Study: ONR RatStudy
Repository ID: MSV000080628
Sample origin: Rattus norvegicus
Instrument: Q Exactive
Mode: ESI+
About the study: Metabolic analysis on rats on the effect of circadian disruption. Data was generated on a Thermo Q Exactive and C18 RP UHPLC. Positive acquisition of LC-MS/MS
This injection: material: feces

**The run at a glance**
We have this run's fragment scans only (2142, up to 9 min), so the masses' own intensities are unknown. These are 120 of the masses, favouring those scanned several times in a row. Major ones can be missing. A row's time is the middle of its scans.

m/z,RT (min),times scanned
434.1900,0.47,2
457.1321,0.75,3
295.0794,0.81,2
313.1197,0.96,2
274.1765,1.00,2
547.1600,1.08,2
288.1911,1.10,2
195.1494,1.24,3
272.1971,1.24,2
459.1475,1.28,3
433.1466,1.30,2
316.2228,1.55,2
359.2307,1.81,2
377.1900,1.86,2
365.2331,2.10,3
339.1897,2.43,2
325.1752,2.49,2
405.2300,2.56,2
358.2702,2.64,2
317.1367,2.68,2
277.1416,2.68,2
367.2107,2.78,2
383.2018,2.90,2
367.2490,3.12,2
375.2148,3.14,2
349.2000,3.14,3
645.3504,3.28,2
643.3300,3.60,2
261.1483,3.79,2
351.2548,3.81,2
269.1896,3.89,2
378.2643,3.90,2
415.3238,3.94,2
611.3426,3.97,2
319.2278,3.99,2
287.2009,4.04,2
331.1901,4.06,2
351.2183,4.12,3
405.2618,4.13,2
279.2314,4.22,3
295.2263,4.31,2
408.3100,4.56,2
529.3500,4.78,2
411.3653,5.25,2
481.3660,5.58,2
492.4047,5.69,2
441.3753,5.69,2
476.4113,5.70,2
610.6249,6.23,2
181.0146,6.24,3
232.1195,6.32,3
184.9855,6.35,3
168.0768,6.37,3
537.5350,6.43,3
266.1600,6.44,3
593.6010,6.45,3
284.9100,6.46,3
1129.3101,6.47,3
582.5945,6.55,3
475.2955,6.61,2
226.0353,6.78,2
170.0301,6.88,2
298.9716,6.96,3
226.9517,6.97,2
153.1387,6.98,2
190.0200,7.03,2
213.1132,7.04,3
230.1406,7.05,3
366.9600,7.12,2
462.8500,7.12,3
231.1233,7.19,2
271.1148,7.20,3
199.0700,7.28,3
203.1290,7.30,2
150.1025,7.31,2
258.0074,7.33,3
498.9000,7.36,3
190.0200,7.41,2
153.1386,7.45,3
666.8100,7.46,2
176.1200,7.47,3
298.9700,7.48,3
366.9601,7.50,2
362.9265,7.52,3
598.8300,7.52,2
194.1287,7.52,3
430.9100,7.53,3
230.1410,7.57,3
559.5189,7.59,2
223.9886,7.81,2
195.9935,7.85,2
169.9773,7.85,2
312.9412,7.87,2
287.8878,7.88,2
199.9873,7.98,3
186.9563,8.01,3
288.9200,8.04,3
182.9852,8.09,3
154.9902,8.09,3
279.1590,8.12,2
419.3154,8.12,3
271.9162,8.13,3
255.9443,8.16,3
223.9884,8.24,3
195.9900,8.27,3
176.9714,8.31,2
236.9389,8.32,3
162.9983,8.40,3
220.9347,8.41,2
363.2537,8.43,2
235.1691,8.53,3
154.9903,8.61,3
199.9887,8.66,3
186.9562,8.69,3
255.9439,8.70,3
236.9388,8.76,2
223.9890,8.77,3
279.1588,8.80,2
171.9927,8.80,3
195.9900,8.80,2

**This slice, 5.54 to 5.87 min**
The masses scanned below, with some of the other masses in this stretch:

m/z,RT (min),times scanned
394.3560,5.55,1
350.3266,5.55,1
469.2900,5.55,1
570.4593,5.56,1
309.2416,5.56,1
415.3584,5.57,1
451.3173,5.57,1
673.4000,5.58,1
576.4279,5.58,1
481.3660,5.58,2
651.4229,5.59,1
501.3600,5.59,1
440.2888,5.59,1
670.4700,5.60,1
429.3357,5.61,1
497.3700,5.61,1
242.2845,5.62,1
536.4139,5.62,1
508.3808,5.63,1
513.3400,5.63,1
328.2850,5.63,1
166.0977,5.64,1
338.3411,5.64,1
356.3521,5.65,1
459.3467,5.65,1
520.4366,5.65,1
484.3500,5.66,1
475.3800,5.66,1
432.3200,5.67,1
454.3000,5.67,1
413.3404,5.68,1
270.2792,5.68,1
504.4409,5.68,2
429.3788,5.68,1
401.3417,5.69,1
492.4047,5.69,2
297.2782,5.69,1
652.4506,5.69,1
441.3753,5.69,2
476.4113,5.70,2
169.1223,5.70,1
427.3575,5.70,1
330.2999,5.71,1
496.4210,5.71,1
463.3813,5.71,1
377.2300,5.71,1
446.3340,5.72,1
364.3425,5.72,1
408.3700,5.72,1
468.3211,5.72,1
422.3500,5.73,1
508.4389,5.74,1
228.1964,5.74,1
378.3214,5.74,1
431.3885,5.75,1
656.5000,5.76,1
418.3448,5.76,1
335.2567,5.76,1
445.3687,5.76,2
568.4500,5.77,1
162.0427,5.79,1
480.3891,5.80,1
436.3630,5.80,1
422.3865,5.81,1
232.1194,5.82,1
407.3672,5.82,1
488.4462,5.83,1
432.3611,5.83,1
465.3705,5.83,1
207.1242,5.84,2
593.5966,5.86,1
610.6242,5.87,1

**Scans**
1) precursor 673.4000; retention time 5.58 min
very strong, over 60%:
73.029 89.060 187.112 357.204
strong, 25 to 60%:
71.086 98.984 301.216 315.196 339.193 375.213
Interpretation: Low-mass fragments fit 89.060 C4H9O2+, 73.029 C3H5O2+, 71.086 C5H11+. Possible markers: 89.060 (polyethylene glycol unit). Tentative formulas, best first: C35H63O8P2+ 0.11. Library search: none.

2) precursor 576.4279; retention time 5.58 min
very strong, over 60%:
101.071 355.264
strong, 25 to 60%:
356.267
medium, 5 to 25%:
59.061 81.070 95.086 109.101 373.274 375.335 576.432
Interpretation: Low-mass fragments fit 109.101 C8H13+, 101.071 C4H9N2O+, 95.086 C7H11+, 81.070 C6H9+, 59.061 C2H7N2+. No formula scored well. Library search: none.

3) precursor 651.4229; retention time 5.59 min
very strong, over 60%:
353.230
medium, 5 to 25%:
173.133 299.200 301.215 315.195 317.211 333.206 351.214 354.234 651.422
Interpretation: Best ion formula, uncertain: C40H59O7+. Another ion of the same compound would help confirm this. Estimated probability 0.82.
Peak formulas, by exact mass: 173.133: C13H17+; 299.200: C20H27O2+; 301.215: C20H29O2+; 315.195: C20H27O3+; 317.211: C20H29O3+; 333.206: C20H29O4+; 351.214: C20H31O5+; 353.230: C20H33O5+; 651.422: C40H59O7+ precursor

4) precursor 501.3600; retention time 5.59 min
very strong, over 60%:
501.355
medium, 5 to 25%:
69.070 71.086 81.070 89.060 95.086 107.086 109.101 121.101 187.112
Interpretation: Best ion formula, uncertain: C31H49O5+. This scan alone may not settle the call. Estimated probability 0.69.
Peak formulas, by exact mass: 69.070: C5H9+; 71.086: C5H11+; 81.070: C6H9+; 95.086: C7H11+; 107.086: C8H11+; 109.101: C8H13+; 121.101: C9H13+; 187.112: C13H15O+; 501.355: C31H49O5+ precursor

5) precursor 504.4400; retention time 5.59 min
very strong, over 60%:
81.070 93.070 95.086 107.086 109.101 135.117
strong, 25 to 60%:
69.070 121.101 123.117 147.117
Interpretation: C32H58NO3+; most likely C32H54O3 as [M+NH4]+. No structure assigned. Estimated probability 0.80.
Peak formulas, by exact mass: 69.070: C5H9+; 81.070: C6H9+; 93.070: C7H9+; 95.086: C7H11+; 107.086: C8H11+; 109.101: C8H13+; 121.101: C9H13+; 123.117: C9H15+; 135.117: C10H15+; 147.117: C11H15+

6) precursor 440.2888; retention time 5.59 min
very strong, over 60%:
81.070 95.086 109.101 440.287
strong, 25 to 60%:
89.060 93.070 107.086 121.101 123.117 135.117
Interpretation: Low-mass fragments fit 135.117 C10H15+, 123.117 C9H15+, 121.101 C9H13+, 109.101 C8H13+, 107.086 C8H11+, 95.086 C7H11+, 93.070 C7H9+, 89.060 C4H9O2+, 81.070 C6H9+. Possible markers: 89.060 (polyethylene glycol unit). No formula scored well. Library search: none.

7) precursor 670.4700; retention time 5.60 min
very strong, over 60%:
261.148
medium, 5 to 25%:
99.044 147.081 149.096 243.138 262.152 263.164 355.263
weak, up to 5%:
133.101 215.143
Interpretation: C40H64NO7+; most likely C40H60O7 as [M+NH4]+. No structure assigned. This scan alone may not settle the call. Estimated probability 0.77.
Peak formulas, by exact mass: 99.044: C5H7O2+; 133.101: C10H13+; 147.081: C10H11O+; 149.096: C10H13O+; 215.143: C15H19O+; 243.138: C16H19O2+; 261.148: C16H21O3+; 263.164: C16H23O3+; 355.263: C24H35O2+

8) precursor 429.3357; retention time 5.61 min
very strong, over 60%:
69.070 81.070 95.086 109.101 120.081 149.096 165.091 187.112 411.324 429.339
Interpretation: Losses from the precursor: H2O to 411.324. Low-mass fragments fit 120.081 C8H10N+, 109.101 C8H13+, 95.086 C7H11+, 81.070 C6H9+, 69.070 C5H9+. Possible markers: 120.081 (phenylalanine immonium). No formula scored well. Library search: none.

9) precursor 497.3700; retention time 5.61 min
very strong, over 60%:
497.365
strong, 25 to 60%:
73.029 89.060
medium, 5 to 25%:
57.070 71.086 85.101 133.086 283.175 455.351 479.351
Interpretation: Low-mass fragments fit 89.060 C4H9O2+, 85.101 C6H13+, 73.029 C3H5O2+, 71.086 C5H11+, 57.070 C4H9+. Possible markers: 89.060 (polyethylene glycol unit). Tentative formulas, best first: C25H53O9+ 0.22. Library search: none. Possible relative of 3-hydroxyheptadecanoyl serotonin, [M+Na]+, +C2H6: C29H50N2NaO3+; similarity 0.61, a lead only.

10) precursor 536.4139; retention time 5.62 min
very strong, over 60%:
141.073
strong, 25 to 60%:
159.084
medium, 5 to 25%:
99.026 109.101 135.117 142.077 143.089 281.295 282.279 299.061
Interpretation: Low-mass fragments fit 135.117 C10H15+, 109.101 C8H13+. No formula scored well. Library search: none.

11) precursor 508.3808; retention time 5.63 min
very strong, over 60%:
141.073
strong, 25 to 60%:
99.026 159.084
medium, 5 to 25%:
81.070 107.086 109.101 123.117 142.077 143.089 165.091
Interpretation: Low-mass fragments fit 123.117 C9H15+, 109.101 C8H13+, 107.086 C8H11+, 81.070 C6H9+. Tentative formulas, best first: C30H54NO3S+ 0.17. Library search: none.

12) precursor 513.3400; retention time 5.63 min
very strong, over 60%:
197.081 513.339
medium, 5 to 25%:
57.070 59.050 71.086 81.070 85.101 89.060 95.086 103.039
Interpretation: Low-mass fragments fit 103.039 C4H7O3+, 95.086 C7H11+, 89.060 C4H9O2+, 85.101 C6H13+, 81.070 C6H9+, 71.086 C5H11+, 59.050 C3H7O+, 57.070 C4H9+. Possible markers: 89.060 (polyethylene glycol unit). Tentative formulas, best first: C28H49O8+ 0.28; C26H50NaO8+ 0.12. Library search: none.

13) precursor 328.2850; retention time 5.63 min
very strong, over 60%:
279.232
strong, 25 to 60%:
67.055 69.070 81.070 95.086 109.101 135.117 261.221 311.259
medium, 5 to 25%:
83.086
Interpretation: A weak lead: FA 18:2;O methyl ester, C19H34O3, [M+NH4]+. Estimated probability 0.58.
Peak formulas, by exact mass: 67.055: C5H7+; 69.070: C5H9+; 81.070: C6H9+; 83.086: C6H11+; 95.086: C7H11+; 109.101: C8H13+; 135.117: C10H15+; 261.221: C18H29O+; 279.232: C18H31O2+; 311.259: C19H35O3+ loss of NH3

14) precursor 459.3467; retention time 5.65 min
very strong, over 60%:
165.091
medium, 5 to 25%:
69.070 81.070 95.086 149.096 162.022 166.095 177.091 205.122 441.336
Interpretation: The ion is C29H47O4+. Estimated probability 1.00.
Peak formulas, by exact mass: 69.070: C5H9+; 81.070: C6H9+; 95.086: C7H11+; 149.096: C10H13O+; 165.091: C10H13O2+; 177.091: C11H13O2+; 205.122: C13H17O2+; 441.336: C29H45O3+ loss of H2O

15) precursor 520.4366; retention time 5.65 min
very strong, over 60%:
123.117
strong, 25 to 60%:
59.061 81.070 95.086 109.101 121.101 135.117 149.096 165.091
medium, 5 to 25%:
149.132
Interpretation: C32H58NO4+; most likely C32H54O4 as [M+NH4]+. No structure assigned. Estimated probability 0.73.
Peak formulas, by exact mass: 81.070: C6H9+; 95.086: C7H11+; 109.101: C8H13+; 121.101: C9H13+; 123.117: C9H15+; 135.117: C10H15+; 149.096: C10H13O+; 149.132: C11H17+; 165.091: C10H13O2+

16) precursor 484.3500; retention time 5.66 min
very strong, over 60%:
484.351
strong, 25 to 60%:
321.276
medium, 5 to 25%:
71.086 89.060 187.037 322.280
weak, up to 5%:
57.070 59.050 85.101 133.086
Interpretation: Low-mass fragments fit 89.060 C4H9O2+, 85.101 C6H13+, 71.086 C5H11+, 59.050 C3H7O+, 57.070 C4H9+. Possible markers: 89.060 (polyethylene glycol unit). No formula scored well. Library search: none.

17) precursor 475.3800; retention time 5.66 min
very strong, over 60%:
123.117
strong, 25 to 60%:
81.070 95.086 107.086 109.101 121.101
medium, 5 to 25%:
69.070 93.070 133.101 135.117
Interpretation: C30H51O4+; most likely C30H50O4 as [M+H]+. No structure assigned. Estimated probability 0.79.
Peak formulas, by exact mass: 69.070: C5H9+; 81.070: C6H9+; 93.070: C7H9+; 95.086: C7H11+; 107.086: C8H11+; 109.101: C8H13+; 121.101: C9H13+; 123.117: C9H15+; 133.101: C10H13+; 135.117: C10H15+

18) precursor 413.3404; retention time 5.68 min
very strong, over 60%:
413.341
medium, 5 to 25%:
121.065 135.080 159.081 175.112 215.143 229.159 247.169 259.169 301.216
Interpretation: The ion is C28H45O2+. Estimated probability 0.97.
Peak formulas, by exact mass: 121.065: C8H9O+; 135.080: C9H11O+; 159.081: C11H11O+; 175.112: C12H15O+; 215.143: C15H19O+; 229.159: C16H21O+; 247.169: C16H23O2+; 259.169: C17H23O2+; 301.216: C20H29O2+; 413.341: C28H45O2+ precursor

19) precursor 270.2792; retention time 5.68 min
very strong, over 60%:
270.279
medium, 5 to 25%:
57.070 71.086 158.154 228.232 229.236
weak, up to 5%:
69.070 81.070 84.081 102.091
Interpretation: C17H36NO+; most likely C17H35NO as [M+H]+. No structure assigned. Estimated probability 0.97.
Peak formulas, by exact mass: 57.070: C4H9+; 69.070: C5H9+; 71.086: C5H11+; 81.070: C6H9+; 84.081: C5H10N+; 102.091: C5H12NO+; 158.154: C9H20NO+; 228.232: C14H30NO+ loss of C3H6; 270.279: C17H36NO+ precursor

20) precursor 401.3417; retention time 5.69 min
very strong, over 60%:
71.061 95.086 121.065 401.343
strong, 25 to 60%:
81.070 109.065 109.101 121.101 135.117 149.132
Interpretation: The ion is C27H45O2+. Estimated probability 0.96.
Peak formulas, by exact mass: 81.070: C6H9+; 95.086: C7H11+; 109.065: C7H9O+; 109.101: C8H13+; 121.065: C8H9O+; 121.101: C9H13+; 135.117: C10H15+; 149.132: C11H17+; 401.343: C27H45O2+ precursor
Ranked candidates for C27H44O2 [M+H]+: Calcidiol, C=C1CCC(O)CC1=CC=C1CCCC2(C)C1CCC2C(C)CCCC(C)(C)O, p=0.04; Gefarnate, CC(C)=CCCC(C)=CCCC(C)=CCCC(=O)OCC=C(C)CCC=C(C)C, p=0.03; CC(CCCC(C=O)=CO)C1CCC2C3CCC4CCCCC4(C)C3CCC12C, p=0.03; other, p=0.90

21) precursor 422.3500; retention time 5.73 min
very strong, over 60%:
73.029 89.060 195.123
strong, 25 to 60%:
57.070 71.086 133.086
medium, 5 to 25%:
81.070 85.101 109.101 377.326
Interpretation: C22H48NO6+; most likely C22H44O6 as [M+NH4]+. No structure assigned. Estimated probability 0.90.
Peak formulas, by exact mass: 57.070: C4H9+; 71.086: C5H11+; 73.029: C3H5O2+; 81.070: C6H9+; 85.101: C6H13+; 109.101: C8H13+; 195.123: C8H19O5+; 377.326: C21H45O5+ loss of CH3NO
Ranked candidates for C22H44O6 [M+NH4]+: CCCCCCCCCCCCCOCCOCCOCCOCCOC=O (in silico), p=0.20; other, p=0.80

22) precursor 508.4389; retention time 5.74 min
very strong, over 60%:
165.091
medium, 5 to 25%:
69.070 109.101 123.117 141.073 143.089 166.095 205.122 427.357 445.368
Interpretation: Best ion formula, uncertain: C31H58NO4+. This scan alone may not settle the call. Estimated probability 0.82.
Peak formulas, by exact mass: 69.070: C5H9+; 109.101: C8H13+; 123.117: C9H15+; 165.091: C10H13O2+; 205.122: C13H17O2+; 427.357: C29H47O2+; 445.368: C29H49O3+

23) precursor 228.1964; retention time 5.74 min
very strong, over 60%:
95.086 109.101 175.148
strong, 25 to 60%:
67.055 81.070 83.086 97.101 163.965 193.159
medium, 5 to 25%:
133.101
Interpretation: The ion is C13H26NO2+. Estimated probability 1.00.
Peak formulas, by exact mass: 67.055: C5H7+; 81.070: C6H9+; 83.086: C6H11+; 95.086: C7H11+; 97.101: C7H13+; 109.101: C8H13+; 133.101: C10H13+; 175.148: C13H19+ loss of 2 H2O + NH3; 193.159: C13H21O+ loss of H2O + NH3

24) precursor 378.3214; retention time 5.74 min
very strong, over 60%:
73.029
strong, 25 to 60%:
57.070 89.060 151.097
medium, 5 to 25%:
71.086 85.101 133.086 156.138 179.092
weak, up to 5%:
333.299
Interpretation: C20H44NO5+; most likely C20H40O5 as [M+NH4]+. No structure assigned. Estimated probability 0.97.
Peak formulas, by exact mass: 57.070: C4H9+; 71.086: C5H11+; 73.029: C3H5O2+; 85.101: C6H13+; 151.097: C6H15O4+; 156.138: C9H18NO+; 179.092: C7H15O5+; 333.299: C19H41O4+ loss of CH3NO
Ranked candidates for C20H40O5 [M+NH4]+: CCCCCCCCCCCCCOCCOCCOCCOC=O (in silico), p=0.17; other, p=0.83

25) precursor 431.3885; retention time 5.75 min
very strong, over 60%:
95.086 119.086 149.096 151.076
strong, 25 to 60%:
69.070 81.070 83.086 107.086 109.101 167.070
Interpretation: Low-mass fragments fit 119.086 C9H11+, 109.101 C8H13+, 107.086 C8H11+, 95.086 C7H11+, 83.086 C6H11+, 81.070 C6H9+, 69.070 C5H9+. Tentative formulas, best first: C29H51O2+ 0.41. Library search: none.

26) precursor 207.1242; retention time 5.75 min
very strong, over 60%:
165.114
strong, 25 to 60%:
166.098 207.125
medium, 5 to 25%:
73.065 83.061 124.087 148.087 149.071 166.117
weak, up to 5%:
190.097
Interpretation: C10H15N4O+; most likely C10H14N4O as [M+H]+. No structure assigned. Estimated probability 0.79.
Peak formulas, by exact mass: 73.065: C4H9O+; 83.061: C4H7N2+; 124.087: C6H10N3+ loss of C4H5NO; 148.087: C8H10N3+ loss of C2H5NO; 149.071: C8H9N2O+ loss of C2H6N2; 165.114: C8H13N4+ loss of C2H2O; 166.098: C8H12N3O+ loss of C2H3N; 207.125: C10H15N4O+ precursor

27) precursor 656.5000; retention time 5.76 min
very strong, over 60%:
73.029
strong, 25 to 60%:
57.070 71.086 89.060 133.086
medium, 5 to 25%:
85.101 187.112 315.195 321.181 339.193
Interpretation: Low-mass fragments fit 89.060 C4H9O2+, 85.101 C6H13+, 73.029 C3H5O2+, 71.086 C5H11+, 57.070 C4H9+. Possible markers: 89.060 (polyethylene glycol unit). No formula scored well. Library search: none.

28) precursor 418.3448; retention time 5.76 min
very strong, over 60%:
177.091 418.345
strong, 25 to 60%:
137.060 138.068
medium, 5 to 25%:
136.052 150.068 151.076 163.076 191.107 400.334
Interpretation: Losses from the precursor: H2O to 400.334. Tentative formulas, best first: C23H49NO3P+ 0.16; C25H44N3O2+ 0.09. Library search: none.

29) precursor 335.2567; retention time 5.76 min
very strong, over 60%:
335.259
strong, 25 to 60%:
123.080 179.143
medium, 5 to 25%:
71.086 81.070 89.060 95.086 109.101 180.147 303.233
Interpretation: The ion is C21H35O3+. This scan alone may not settle the call. Estimated probability 0.95.
Peak formulas, by exact mass: 71.086: C5H11+; 81.070: C6H9+; 95.086: C7H11+; 109.101: C8H13+; 123.080: C8H11O+; 179.143: C12H19O+; 303.233: C20H31O2+ loss of CH4O; 335.259: C21H35O3+ precursor

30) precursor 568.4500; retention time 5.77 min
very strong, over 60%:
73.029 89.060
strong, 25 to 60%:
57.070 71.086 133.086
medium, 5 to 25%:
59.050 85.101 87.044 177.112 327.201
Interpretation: Low-mass fragments fit 89.060 C4H9O2+, 87.044 C4H7O2+, 85.101 C6H13+, 73.029 C3H5O2+, 71.086 C5H11+, 59.050 C3H7O+, 57.070 C4H9+. Possible markers: 89.060 (polyethylene glycol unit). No formula scored well. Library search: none.

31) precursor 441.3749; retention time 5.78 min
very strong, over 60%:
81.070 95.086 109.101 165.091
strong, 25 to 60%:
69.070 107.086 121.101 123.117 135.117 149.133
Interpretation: C30H49O2+; most likely C30H48O2 as [M+H]+. No structure assigned. Estimated probability 0.83.
Peak formulas, by exact mass: 69.070: C5H9+; 81.070: C6H9+; 95.086: C7H11+; 107.086: C8H11+; 109.101: C8H13+; 121.101: C9H13+; 123.117: C9H15+; 135.117: C10H15+; 149.133: C11H17+; 165.091: C10H13O2+
Ranked candidates for C30H48O2 [M+H]+: allobetulone, CC1(C)CCC23CCC4(C)C(CCC5C6(C)CCC(=O)C(C)(C)C6CCC54C)C2C1OC3, p=0.08; Canophyllal, CC1C(=O)CCC2C1(C)CCC1C2(C)CCC2(C)C3CC(C)(C)CCC3(C=O)CCC12C, p=0.06; other, p=0.86

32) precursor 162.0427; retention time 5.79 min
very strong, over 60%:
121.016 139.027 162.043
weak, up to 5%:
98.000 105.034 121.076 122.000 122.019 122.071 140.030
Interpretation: Probably not a sample metabolite as such: calcium adduct ion, CaC2H10N4O2+. Estimated probability 0.67.

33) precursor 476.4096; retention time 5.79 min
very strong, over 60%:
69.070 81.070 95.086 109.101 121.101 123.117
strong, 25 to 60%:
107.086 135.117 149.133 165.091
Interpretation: C30H54NO3+; most likely C30H50O3 as [M+NH4]+. No structure assigned. Estimated probability 0.94.
Peak formulas, by exact mass: 69.070: C5H9+; 81.070: C6H9+; 95.086: C7H11+; 107.086: C8H11+; 109.101: C8H13+; 121.101: C9H13+; 123.117: C9H15+; 135.117: C10H15+; 149.133: C11H17+; 165.091: C10H13O2+

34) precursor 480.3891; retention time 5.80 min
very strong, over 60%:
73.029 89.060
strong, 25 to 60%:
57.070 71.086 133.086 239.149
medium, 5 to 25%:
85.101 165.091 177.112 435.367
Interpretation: C25H54NO7+; most likely C25H50O7 as [M+NH4]+. No structure assigned. Estimated probability 0.92.
Peak formulas, by exact mass: 57.070: C4H9+; 71.086: C5H11+; 73.029: C3H5O2+; 85.101: C6H13+; 165.091: C10H13O2+; 239.149: C10H23O6+; 435.367: C24H51O6+ loss of CH3NO
Ranked candidates for C25H50O7 [M+NH4]+: CCCCCCCCCCCCCCOCCOCCOCCOCCOCCOC=O (in silico), p=0.11; CCCCCCCCCCCCCOCCOCCOCCOCCOCCOC(C)=O, p=0.05; other, p=0.84

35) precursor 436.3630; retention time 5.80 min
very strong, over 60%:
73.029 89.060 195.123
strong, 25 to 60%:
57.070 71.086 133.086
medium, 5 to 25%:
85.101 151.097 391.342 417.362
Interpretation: C23H50NO6+; most likely C23H46O6 as [M+NH4]+. No structure assigned. Estimated probability 0.90.
Peak formulas, by exact mass: 57.070: C4H9+; 71.086: C5H11+; 73.029: C3H5O2+; 85.101: C6H13+; 151.097: C6H15O4+; 195.123: C8H19O5+; 391.342: C22H47O5+ loss of CH3NO
Ranked candidates for C23H46O6 [M+NH4]+: CCCCCCCCCCCCCCOCCOCCOCCOCCOC=O (in silico), p=0.21; other, p=0.79

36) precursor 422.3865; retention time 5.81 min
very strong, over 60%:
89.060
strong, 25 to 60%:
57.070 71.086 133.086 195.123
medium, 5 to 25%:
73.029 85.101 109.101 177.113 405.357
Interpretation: C23H52NO5+; most likely C23H48O5 as [M+NH4]+. No structure assigned. This scan alone may not settle the call. Estimated probability 0.71.
Peak formulas, by exact mass: 57.070: C4H9+; 71.086: C5H11+; 73.029: C3H5O2+; 85.101: C6H13+; 109.101: C8H13+; 195.123: C8H19O5+; 405.357: C23H49O5+ loss of NH3
Ranked candidates for C23H48O5 [M+NH4]+: 2-[2-[2-(2-pentadecoxyethoxy)ethoxy]ethoxy]ethanol, CCCCCCCCCCCCCCCOCCOCCOCCOCCO, p=0.34; other, p=0.66

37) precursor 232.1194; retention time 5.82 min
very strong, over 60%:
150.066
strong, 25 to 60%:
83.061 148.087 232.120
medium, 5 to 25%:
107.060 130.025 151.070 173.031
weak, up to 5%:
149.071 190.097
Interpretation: C11H14N5O+; most likely C11H13N5O as [M+H]+. No structure assigned. Estimated probability 0.83.
Peak formulas, by exact mass: 83.061: C4H7N2+; 107.060: C6H7N2+; 148.087: C8H10N3+ loss of C3H4N2O; 150.066: C7H8N3O+ loss of C4H6N2; 190.097: C10H12N3O+ loss of CH2N2; 232.120: C11H14N5O+ precursor

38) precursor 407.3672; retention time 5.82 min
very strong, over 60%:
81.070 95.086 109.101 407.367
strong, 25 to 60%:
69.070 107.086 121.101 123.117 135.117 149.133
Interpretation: The ion is C30H47+. Estimated probability 0.97.
Peak formulas, by exact mass: 69.070: C5H9+; 81.070: C6H9+; 95.086: C7H11+; 107.086: C8H11+; 109.101: C8H13+; 121.101: C9H13+; 123.117: C9H15+; 135.117: C10H15+; 149.133: C11H17+; 407.367: C30H47+ precursor

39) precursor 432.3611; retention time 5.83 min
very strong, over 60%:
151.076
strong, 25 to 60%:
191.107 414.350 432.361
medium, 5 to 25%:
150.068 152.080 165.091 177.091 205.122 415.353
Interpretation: Losses from the precursor: H2O to 414.350. Tentative formulas, best first: C26H46N3O2+ 0.41. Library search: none.

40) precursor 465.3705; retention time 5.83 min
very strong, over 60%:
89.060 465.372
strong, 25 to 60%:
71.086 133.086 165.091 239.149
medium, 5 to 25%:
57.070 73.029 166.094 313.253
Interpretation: C30H50NaO2+; most likely C30H50O2 as [M+Na]+. No structure assigned. Another ion of the same compound would help confirm this. Estimated probability 0.79.
Peak formulas, by exact mass: 57.070: C4H9+; 71.086: C5H11+; 73.029: C3H5O2+; 165.091: C10H13O2+; 465.372: C30H50NaO2+ precursor

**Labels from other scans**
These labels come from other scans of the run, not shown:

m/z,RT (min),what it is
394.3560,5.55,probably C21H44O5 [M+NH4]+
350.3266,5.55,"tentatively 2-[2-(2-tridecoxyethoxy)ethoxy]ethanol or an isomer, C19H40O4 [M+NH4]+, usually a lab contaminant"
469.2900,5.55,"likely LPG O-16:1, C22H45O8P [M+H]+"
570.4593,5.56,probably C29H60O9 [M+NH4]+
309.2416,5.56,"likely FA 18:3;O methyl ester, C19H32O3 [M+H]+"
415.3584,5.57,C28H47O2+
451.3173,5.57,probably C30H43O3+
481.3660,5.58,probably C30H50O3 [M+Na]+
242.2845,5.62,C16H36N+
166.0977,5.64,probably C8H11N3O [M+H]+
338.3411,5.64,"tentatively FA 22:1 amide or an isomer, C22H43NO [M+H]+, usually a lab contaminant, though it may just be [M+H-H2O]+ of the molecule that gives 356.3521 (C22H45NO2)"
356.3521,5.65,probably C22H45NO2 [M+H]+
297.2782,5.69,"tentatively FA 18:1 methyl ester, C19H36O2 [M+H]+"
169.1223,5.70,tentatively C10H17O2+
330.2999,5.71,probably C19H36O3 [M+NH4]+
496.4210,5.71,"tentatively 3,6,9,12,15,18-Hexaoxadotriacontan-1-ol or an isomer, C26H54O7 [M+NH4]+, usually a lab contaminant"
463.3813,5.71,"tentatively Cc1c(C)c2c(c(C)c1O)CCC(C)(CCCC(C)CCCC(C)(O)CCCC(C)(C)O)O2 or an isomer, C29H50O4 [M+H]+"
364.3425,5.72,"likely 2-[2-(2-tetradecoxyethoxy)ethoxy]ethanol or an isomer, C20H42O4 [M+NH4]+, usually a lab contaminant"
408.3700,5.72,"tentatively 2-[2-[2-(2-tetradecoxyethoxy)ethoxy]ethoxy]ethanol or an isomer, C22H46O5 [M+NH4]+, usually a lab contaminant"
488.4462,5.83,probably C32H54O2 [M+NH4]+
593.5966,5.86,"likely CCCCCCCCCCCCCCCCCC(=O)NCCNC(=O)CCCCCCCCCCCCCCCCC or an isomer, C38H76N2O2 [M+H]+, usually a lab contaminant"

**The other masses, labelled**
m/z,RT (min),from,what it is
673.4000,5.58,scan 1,no label
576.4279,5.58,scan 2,no label
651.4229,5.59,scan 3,tentatively C40H59O7+
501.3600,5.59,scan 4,tentatively C31H49O5+
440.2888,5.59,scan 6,no label
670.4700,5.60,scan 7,probably C40H60O7 [M+NH4]+
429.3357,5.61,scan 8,no label
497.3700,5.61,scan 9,no label
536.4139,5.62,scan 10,no label
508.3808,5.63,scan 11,no label
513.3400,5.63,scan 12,no label
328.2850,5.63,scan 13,"tentatively FA 18:2;O methyl ester, C19H34O3 [M+NH4]+"
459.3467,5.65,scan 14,C29H47O4+
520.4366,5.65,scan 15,probably C32H54O4 [M+NH4]+
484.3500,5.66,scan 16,no label
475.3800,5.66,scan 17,probably C30H50O4 [M+H]+
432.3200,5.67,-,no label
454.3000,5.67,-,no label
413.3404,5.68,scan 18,C28H45O2+
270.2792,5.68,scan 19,probably C17H35NO [M+H]+
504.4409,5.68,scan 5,probably C32H54O3 [M+NH4]+
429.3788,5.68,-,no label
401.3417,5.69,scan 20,C27H45O2+
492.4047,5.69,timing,probably [M+NH4]+ of the molecule that gives 475.3800 (C30H50O4)
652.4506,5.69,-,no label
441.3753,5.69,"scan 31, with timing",probably [M+H-H2O]+ of the molecule that gives 476.4113 (C30H50O3)
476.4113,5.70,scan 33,probably C30H50O3 [M+NH4]+
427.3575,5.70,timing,probably [M+H-2H2O]+ of the molecule that gives 463.3813 (C29H50O4)
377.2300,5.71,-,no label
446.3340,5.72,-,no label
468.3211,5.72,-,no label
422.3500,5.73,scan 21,probably C22H44O6 [M+NH4]+
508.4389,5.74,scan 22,tentatively C31H58NO4+
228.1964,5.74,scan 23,C13H26NO2+
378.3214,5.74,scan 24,probably C20H40O5 [M+NH4]+
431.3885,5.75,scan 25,no label
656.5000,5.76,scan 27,no label
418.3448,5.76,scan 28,no label
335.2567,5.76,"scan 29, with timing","probably C21H35O3+, though it may just be [M+Na]+ of the molecule that gives 330.2999 (C19H36O3)"
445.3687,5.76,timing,probably [M+H-H2O]+ of the molecule that gives 463.3813 (C29H50O4)
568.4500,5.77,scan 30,no label
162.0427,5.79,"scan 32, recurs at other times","probably a calcium adduct ion (perhaps background, or a peak's tail)"
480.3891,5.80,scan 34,probably C25H50O7 [M+NH4]+
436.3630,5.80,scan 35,probably C23H46O6 [M+NH4]+
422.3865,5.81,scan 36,probably C23H48O5 [M+NH4]+
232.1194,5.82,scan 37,probably C11H13N5O [M+H]+
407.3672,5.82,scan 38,C30H47+
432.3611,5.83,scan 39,no label
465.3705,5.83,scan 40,probably C30H50O2 [M+Na]+
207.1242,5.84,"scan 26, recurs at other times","probably C10H14N4O [M+H]+ (perhaps background, or a peak's tail)"
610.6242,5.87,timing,"probably [M+NH4]+ of the molecule that gives 593.5966 (C38H76N2O2), usually a lab contaminant"

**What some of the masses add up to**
- At 5.66 min, 2 masses probably come from one molecule, C30H50O4: 475.3800 [M+H]+ and 492.4047 [M+NH4]+.
- At 5.70 min, 2 masses probably come from one molecule, C30H50O3: 476.4113 [M+NH4]+ and 441.3753 [M+H-H2O]+.
- At 5.71 min, 3 masses probably come from one molecule, tentatively Cc1c(C)c2c(c(C)c1O)CCC(C)(CCCC(C)CCCC(C)(O)CCCC(C)(C)O)O2 or an isomer (C29H50O4): 463.3813 [M+H]+, 445.3687 [M+H-H2O]+ and 427.3575 [M+H-2H2O]+.
- At 5.86 min, 2 masses probably come from one molecule, likely CCCCCCCCCCCCCCCCCC(=O)NCCNC(=O)CCCCCCCCCCCCCCCCC or an isomer (C38H76N2O2), usually a lab contaminant: 593.5966 [M+H]+ and 610.6242 [M+NH4]+.